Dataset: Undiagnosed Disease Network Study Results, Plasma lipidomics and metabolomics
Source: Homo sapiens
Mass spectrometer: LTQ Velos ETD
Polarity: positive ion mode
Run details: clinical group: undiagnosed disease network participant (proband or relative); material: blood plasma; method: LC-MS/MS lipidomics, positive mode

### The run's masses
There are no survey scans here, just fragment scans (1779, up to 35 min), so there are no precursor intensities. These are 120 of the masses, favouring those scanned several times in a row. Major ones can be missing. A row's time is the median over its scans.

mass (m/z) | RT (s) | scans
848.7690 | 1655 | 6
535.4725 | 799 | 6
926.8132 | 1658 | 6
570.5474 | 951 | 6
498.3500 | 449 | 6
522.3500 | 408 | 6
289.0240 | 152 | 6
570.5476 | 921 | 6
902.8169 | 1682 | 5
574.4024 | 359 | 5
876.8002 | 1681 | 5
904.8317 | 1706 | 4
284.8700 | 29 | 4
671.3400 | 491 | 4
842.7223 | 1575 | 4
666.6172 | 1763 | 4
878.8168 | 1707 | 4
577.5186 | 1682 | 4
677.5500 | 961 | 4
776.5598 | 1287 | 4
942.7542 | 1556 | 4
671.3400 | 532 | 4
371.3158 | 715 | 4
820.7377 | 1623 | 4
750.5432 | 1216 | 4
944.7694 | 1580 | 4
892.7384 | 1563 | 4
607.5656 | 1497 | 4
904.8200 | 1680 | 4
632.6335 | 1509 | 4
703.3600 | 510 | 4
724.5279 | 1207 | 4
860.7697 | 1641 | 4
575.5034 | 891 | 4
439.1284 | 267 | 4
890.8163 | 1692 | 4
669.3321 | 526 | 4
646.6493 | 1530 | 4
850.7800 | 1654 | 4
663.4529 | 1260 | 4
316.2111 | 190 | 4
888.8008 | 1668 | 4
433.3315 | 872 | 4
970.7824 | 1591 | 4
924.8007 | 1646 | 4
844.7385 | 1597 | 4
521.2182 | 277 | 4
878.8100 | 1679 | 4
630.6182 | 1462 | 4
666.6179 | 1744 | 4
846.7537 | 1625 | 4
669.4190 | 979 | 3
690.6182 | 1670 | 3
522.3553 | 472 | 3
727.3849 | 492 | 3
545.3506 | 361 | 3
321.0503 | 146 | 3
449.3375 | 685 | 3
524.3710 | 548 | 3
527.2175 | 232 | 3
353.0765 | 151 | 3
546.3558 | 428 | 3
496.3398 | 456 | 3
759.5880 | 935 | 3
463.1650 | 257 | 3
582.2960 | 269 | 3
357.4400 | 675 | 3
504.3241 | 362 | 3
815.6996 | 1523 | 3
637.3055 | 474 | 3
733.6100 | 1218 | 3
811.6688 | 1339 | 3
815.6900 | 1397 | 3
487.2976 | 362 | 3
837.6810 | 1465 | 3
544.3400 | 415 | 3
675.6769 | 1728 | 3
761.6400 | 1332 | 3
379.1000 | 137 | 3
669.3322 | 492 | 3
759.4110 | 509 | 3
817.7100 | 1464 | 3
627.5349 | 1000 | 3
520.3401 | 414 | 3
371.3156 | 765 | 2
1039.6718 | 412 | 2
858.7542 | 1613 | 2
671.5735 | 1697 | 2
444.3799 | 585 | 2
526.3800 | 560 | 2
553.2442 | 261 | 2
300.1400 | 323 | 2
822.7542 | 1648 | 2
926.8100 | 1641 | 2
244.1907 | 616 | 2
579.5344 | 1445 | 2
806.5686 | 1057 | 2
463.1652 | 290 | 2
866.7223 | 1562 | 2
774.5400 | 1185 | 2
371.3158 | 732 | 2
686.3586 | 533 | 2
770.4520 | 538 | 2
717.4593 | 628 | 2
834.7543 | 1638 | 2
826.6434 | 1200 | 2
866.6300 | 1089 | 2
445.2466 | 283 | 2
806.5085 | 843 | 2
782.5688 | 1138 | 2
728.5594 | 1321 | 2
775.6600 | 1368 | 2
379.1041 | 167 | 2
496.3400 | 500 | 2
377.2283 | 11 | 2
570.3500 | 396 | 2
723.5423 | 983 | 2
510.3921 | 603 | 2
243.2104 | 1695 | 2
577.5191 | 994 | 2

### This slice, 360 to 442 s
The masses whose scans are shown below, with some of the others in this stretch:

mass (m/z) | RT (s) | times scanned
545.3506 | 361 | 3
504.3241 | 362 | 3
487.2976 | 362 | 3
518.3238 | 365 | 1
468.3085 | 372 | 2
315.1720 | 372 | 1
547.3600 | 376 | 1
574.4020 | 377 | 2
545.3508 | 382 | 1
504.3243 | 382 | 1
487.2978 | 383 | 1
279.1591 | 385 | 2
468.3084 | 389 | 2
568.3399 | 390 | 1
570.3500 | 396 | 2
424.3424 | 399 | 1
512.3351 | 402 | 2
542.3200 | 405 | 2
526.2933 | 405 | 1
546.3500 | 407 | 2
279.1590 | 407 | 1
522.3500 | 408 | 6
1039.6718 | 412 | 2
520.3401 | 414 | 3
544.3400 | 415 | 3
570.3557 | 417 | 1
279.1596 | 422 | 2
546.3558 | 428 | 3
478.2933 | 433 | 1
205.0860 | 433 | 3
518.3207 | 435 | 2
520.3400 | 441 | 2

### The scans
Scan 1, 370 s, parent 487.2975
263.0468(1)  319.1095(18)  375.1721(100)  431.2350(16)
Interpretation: [M+H]+ of C29H43O4P; best candidate, uncertain: CC(C)(C)c1cc2c(c(C(C)(C)C)c1)OP(=O)(O)Oc1c(cc(C(C)(C)C)cc1C(C)(C)C)C2.
Peaks: m/z 319.1095 C17H20O4P+; m/z 375.1721 C21H28O4P+; m/z 431.2350 C25H36O4P+ loss of C4H8
Structure candidates for C29H43O4P [M+H]+, most likely first: CC(C)(C)c1cc2c(c(C(C)(C)C)c1)OP(=O)(O)Oc1c(cc(C(C)(C)C)cc1C(C)(C)C)C2: 54%; CC(C)(C)c1ccc2c(C(C)(C)C)c1Cc1c(C(C)(C)C)ccc(c1C(C)(C)C)OP(=O)(O)O2: 4%; COP1(=O)Oc2c(cc(C(C)(C)C)cc2C(C)(C)C)-c2cc(C(C)(C)C)cc(C(C)(C)C)c2O1: 4%; CC(C)(C)c1cc2c(c(C(C)(C)C)c1)Cc1c(cc(C(C)(C)C)cc1C(C)(C)C)OP(=O)(O)O2: 4%; something else: 34%

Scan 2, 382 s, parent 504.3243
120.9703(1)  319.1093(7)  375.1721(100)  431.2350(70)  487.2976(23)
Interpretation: Ion formula probably C29H47NO4P+.
Peaks: m/z 319.1093 C17H20O4P+; m/z 375.1721 C21H28O4P+; m/z 431.2350 C25H36O4P+ loss of C4H11N; m/z 487.2976 C29H44O4P+ loss of NH3
Structure candidates for C29H43O4P [M+NH4]+, most likely first: CC(C)(C)c1cc2c(c(C(C)(C)C)c1)OP(=O)(O)Oc1c(cc(C(C)(C)C)cc1C(C)(C)C)C2: 47%; something else: 53%

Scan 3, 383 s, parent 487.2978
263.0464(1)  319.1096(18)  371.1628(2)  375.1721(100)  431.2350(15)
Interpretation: [M+H]+ of C29H43O4P; best candidate, uncertain: CC(C)(C)c1cc2c(c(C(C)(C)C)c1)OP(=O)(O)Oc1c(cc(C(C)(C)C)cc1C(C)(C)C)C2.
Peaks: m/z 319.1096 C17H20O4P+; m/z 375.1721 C21H28O4P+; m/z 431.2350 C25H36O4P+ loss of C4H8
Structure candidates for C29H43O4P [M+H]+, most likely first: CC(C)(C)c1cc2c(c(C(C)(C)C)c1)OP(=O)(O)Oc1c(cc(C(C)(C)C)cc1C(C)(C)C)C2: 53%; CC(C)(C)c1ccc2c(C(C)(C)C)c1Cc1c(C(C)(C)C)ccc(c1C(C)(C)C)OP(=O)(O)O2: 4%; COP1(=O)Oc2c(cc(C(C)(C)C)cc2C(C)(C)C)-c2cc(C(C)(C)C)cc(C(C)(C)C)c2O1: 4%; CC(C)(C)c1cc2c(c(C(C)(C)C)c1)Cc1c(cc(C(C)(C)C)cc1C(C)(C)C)OP(=O)(O)O2: 4%; something else: 35%

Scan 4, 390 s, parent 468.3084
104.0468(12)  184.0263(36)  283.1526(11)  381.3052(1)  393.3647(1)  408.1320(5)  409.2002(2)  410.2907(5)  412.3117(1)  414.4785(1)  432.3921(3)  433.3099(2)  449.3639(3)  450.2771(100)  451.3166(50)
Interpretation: Ion formula probably C22H47NO7P+. A better scan would help confirm this.

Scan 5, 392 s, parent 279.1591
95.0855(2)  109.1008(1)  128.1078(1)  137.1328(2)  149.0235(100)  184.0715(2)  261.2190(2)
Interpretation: [M+H]+ of C16H22O4; a weak lead is Dibutyl phthalate, CCCCOC(=O)c1ccccc1C(=O)OCCCC or something close to it. Likely class: Benzene and substituted derivatives.
Peaks: m/z 149.0235 C8H5O3+

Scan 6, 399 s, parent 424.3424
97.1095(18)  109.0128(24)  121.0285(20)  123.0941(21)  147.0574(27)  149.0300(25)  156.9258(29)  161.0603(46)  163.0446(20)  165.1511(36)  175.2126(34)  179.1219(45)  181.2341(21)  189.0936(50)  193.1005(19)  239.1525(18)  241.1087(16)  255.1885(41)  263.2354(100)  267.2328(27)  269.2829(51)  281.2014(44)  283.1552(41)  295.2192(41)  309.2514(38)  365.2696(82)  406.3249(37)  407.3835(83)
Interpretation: Ion formula probably C25H46NO4+. A better scan would help confirm this. Some main peaks are unassigned, so the spectrum may be mixed.

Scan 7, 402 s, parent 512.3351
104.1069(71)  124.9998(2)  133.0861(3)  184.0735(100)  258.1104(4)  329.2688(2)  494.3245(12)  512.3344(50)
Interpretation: A weak lead: LPC 16:0;O, C24H50NO8P, [M+H]+.
Peaks: m/z 104.1069 C5H14NO+; m/z 184.0735 C5H15NO4P+; m/z 258.1104 C8H21NO6P+; m/z 494.3245 C24H49NO7P+ loss of H2O; m/z 512.3344 C24H51NO8P+ precursor

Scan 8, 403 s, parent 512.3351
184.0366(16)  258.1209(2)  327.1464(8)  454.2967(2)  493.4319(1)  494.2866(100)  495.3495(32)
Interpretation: The ion is C24H51NO8P+. A better scan would help confirm this. Some main peaks are unassigned, so the spectrum may be mixed.

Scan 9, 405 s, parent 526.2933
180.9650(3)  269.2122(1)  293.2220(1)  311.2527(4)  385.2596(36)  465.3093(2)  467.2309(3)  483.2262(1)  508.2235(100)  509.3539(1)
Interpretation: Ion formula probably C27H45NO7P+. A better scan would help confirm this. Some main peaks are unassigned, so the spectrum may be mixed.

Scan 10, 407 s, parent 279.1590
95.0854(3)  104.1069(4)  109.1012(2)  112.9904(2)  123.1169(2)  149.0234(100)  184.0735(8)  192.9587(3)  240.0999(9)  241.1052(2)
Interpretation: [M+H]+ of C16H22O4; a weak lead is Dibutyl phthalate, CCCCOC(=O)c1ccccc1C(=O)OCCCC or something close to it.
Peaks: m/z 149.0234 C8H5O3+

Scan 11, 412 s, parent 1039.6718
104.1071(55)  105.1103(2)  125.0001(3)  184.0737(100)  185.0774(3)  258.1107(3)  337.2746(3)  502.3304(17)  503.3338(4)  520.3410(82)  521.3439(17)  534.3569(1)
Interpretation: Ion formula probably C52H101N2O14P2+.
Peaks: m/z 104.1071 C5H14NO+; m/z 184.0737 C5H15NO4P+

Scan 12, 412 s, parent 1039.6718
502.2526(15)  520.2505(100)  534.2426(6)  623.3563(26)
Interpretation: Ion formula probably C52H101N2O14P2+. A better scan would help confirm this. Some main peaks are unassigned, so the spectrum may be mixed.

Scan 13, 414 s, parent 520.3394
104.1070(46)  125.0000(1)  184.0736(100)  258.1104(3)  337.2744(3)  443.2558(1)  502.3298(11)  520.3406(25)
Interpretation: LPC 18:2, C26H50NO7P, [M+H]+; lysophosphatidylcholine by its class-specific fragments.
Peaks: m/z 104.1070 C5H14NO+; m/z 184.0736 C5H15NO4P+; m/z 502.3298 C26H49NO6P+ loss of H2O; m/z 520.3406 C26H51NO7P+ precursor

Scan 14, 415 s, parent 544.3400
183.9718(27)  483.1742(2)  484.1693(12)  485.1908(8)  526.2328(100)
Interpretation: The ion is C28H51NO7P+. A better scan would help confirm this. Some main peaks are unassigned, so the spectrum may be mixed.

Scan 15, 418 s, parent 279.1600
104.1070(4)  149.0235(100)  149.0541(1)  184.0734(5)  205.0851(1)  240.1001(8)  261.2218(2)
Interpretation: [M+H]+ of C16H22O4; a weak lead is Dibutyl phthalate, CCCCOC(=O)c1ccccc1C(=O)OCCCC or something close to it.
Peaks: m/z 149.0235 C8H5O3+

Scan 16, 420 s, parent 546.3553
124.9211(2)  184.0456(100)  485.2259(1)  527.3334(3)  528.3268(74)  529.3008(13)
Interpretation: The ion is C28H53NO7P+. A better scan would help confirm this.

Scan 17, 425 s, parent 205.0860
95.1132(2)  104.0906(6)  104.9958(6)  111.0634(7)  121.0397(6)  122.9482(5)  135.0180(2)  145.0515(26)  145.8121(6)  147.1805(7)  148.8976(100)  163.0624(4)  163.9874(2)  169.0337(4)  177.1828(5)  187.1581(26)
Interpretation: Ion formula probably C12H13O3+. A better scan would help confirm this. Some main peaks are unassigned, so the spectrum may be mixed.

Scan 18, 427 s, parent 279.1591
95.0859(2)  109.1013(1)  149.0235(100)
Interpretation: [M+H]+ of C16H22O4; a weak lead is Dibutyl phthalate, CCCCOC(=O)c1ccccc1C(=O)OCCCC or something close to it.
Peaks: m/z 149.0235 C8H5O3+

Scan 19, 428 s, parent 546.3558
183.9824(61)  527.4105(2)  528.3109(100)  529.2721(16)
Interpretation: The ion is C28H53NO7P+. A better scan would help confirm this. Some main peaks are unassigned, so the spectrum may be mixed.

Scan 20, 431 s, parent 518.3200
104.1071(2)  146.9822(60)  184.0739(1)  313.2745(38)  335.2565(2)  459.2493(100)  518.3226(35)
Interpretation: A weak lead: LPC 16:0, C24H50NO7P, [M+Na]+.
Peaks: m/z 146.9822 C2H5NaO4P+; m/z 313.2745 C19H37O3+; m/z 459.2493 C21H41NaO7P+ loss of C3H9N; m/z 518.3226 C24H50NNaO7P+ precursor

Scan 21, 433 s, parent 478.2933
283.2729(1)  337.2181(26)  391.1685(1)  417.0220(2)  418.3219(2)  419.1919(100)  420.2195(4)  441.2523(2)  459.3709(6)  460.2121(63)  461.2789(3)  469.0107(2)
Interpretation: The ion is C23H45NO7P+. A better scan would help confirm this. Some main peaks are unassigned, so the spectrum may be mixed.

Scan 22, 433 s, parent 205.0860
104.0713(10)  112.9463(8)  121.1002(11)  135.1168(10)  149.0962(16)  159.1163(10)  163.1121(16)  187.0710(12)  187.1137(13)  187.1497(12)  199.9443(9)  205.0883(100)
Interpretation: Ion formula probably C12H13O3+.

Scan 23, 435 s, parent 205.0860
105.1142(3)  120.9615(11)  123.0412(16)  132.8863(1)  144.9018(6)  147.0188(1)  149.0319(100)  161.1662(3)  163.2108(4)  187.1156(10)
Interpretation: Ion formula probably C12H13O3+. A better scan would help confirm this. Some main peaks are unassigned, so the spectrum may be mixed.

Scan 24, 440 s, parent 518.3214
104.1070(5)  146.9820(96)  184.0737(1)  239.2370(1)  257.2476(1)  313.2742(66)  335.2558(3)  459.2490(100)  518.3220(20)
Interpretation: A weak lead: LPC 16:0, C24H50NO7P, [M+Na]+.
Peaks: m/z 104.1070 C5H14NO+; m/z 146.9820 C2H5NaO4P+; m/z 313.2742 C19H37O3+; m/z 459.2490 C21H41NaO7P+ loss of C3H9N; m/z 518.3220 C24H50NNaO7P+ precursor

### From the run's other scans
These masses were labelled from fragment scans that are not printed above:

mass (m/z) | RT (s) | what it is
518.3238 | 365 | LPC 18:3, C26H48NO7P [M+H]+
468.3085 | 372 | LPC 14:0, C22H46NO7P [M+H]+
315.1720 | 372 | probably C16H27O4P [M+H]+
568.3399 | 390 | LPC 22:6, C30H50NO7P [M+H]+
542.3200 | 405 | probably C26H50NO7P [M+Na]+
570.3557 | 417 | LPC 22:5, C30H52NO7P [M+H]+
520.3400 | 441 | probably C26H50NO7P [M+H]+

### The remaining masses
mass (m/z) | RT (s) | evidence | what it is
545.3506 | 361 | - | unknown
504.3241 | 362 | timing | probably [M+NH4]+ of the molecule that gives 487.2976 (C29H43O4P), usually a lab contaminant
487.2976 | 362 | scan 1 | tentatively CC(C)(C)c1cc2c(c(C(C)(C)C)c1)OP(=O)(O)Oc1c(cc(C(C)(C)C)cc1C(C)(C)C)C2, C29H43O4P [M+H]+, usually a lab contaminant
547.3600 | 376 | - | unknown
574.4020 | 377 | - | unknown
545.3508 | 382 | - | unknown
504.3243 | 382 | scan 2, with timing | probably [M+NH4]+ of the molecule that gives 487.2978 (C29H43O4P), usually a lab contaminant
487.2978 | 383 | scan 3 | tentatively CC(C)(C)c1cc2c(c(C(C)(C)C)c1)OP(=O)(O)Oc1c(cc(C(C)(C)C)cc1C(C)(C)C)C2, C29H43O4P [M+H]+, usually a lab contaminant
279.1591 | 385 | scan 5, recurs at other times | tentatively Dibutyl phthalate or an isomer, C16H22O4 [M+H]+, usually a lab contaminant (perhaps background, or a peak's tail)
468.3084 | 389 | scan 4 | tentatively C22H47NO7P+
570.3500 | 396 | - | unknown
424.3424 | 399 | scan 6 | tentatively C25H46NO4+ (the spectrum may be mixed)
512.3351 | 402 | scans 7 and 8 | tentatively LPC 16:0;O, C24H50NO8P [M+H]+
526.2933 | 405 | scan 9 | tentatively C27H45NO7P+ (the spectrum may be mixed)
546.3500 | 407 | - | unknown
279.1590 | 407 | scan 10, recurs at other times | tentatively Dibutyl phthalate or an isomer, C16H22O4 [M+H]+, usually a lab contaminant (perhaps background, or a peak's tail)
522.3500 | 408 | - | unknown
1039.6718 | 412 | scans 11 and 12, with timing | probably [2M+H]+ of the molecule that gives 520.3401 (LPC 18:2)
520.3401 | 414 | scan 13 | LPC 18:2, C26H50NO7P [M+H]+
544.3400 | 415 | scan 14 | probably C28H51NO7P+ (the spectrum may be mixed)
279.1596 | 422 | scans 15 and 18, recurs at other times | tentatively Dibutyl phthalate or an isomer, C16H22O4 [M+H]+, usually a lab contaminant (perhaps background, or a peak's tail)
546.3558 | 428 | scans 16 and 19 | probably C28H53NO7P+
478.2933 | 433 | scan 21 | probably C23H45NO7P+ (the spectrum may be mixed)
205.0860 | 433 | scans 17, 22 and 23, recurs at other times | tentatively C12H13O3+ (the spectrum may be mixed) (perhaps background, or a peak's tail)
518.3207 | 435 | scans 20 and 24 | tentatively LPC 16:0, C24H50NO7P [M+Na]+

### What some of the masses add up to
- At 362 s, 2 masses probably come from one molecule, tentatively CC(C)(C)c1cc2c(c(C(C)(C)C)c1)OP(=O)(O)Oc1c(cc(C(C)(C)C)cc1C(C)(C)C)C2 (C29H43O4P), usually a lab contaminant: 487.2976 [M+H]+ and 504.3241 [M+NH4]+.
- At 383 s, 2 masses probably come from one molecule, tentatively CC(C)(C)c1cc2c(c(C(C)(C)C)c1)OP(=O)(O)Oc1c(cc(C(C)(C)C)cc1C(C)(C)C)C2 (C29H43O4P), usually a lab contaminant: 487.2978 [M+H]+ and 504.3243 [M+NH4]+.
- At 414 s, 2 masses probably come from one molecule, LPC 18:2 (C26H50NO7P): 520.3401 [M+H]+ and 1039.6718 [2M+H]+.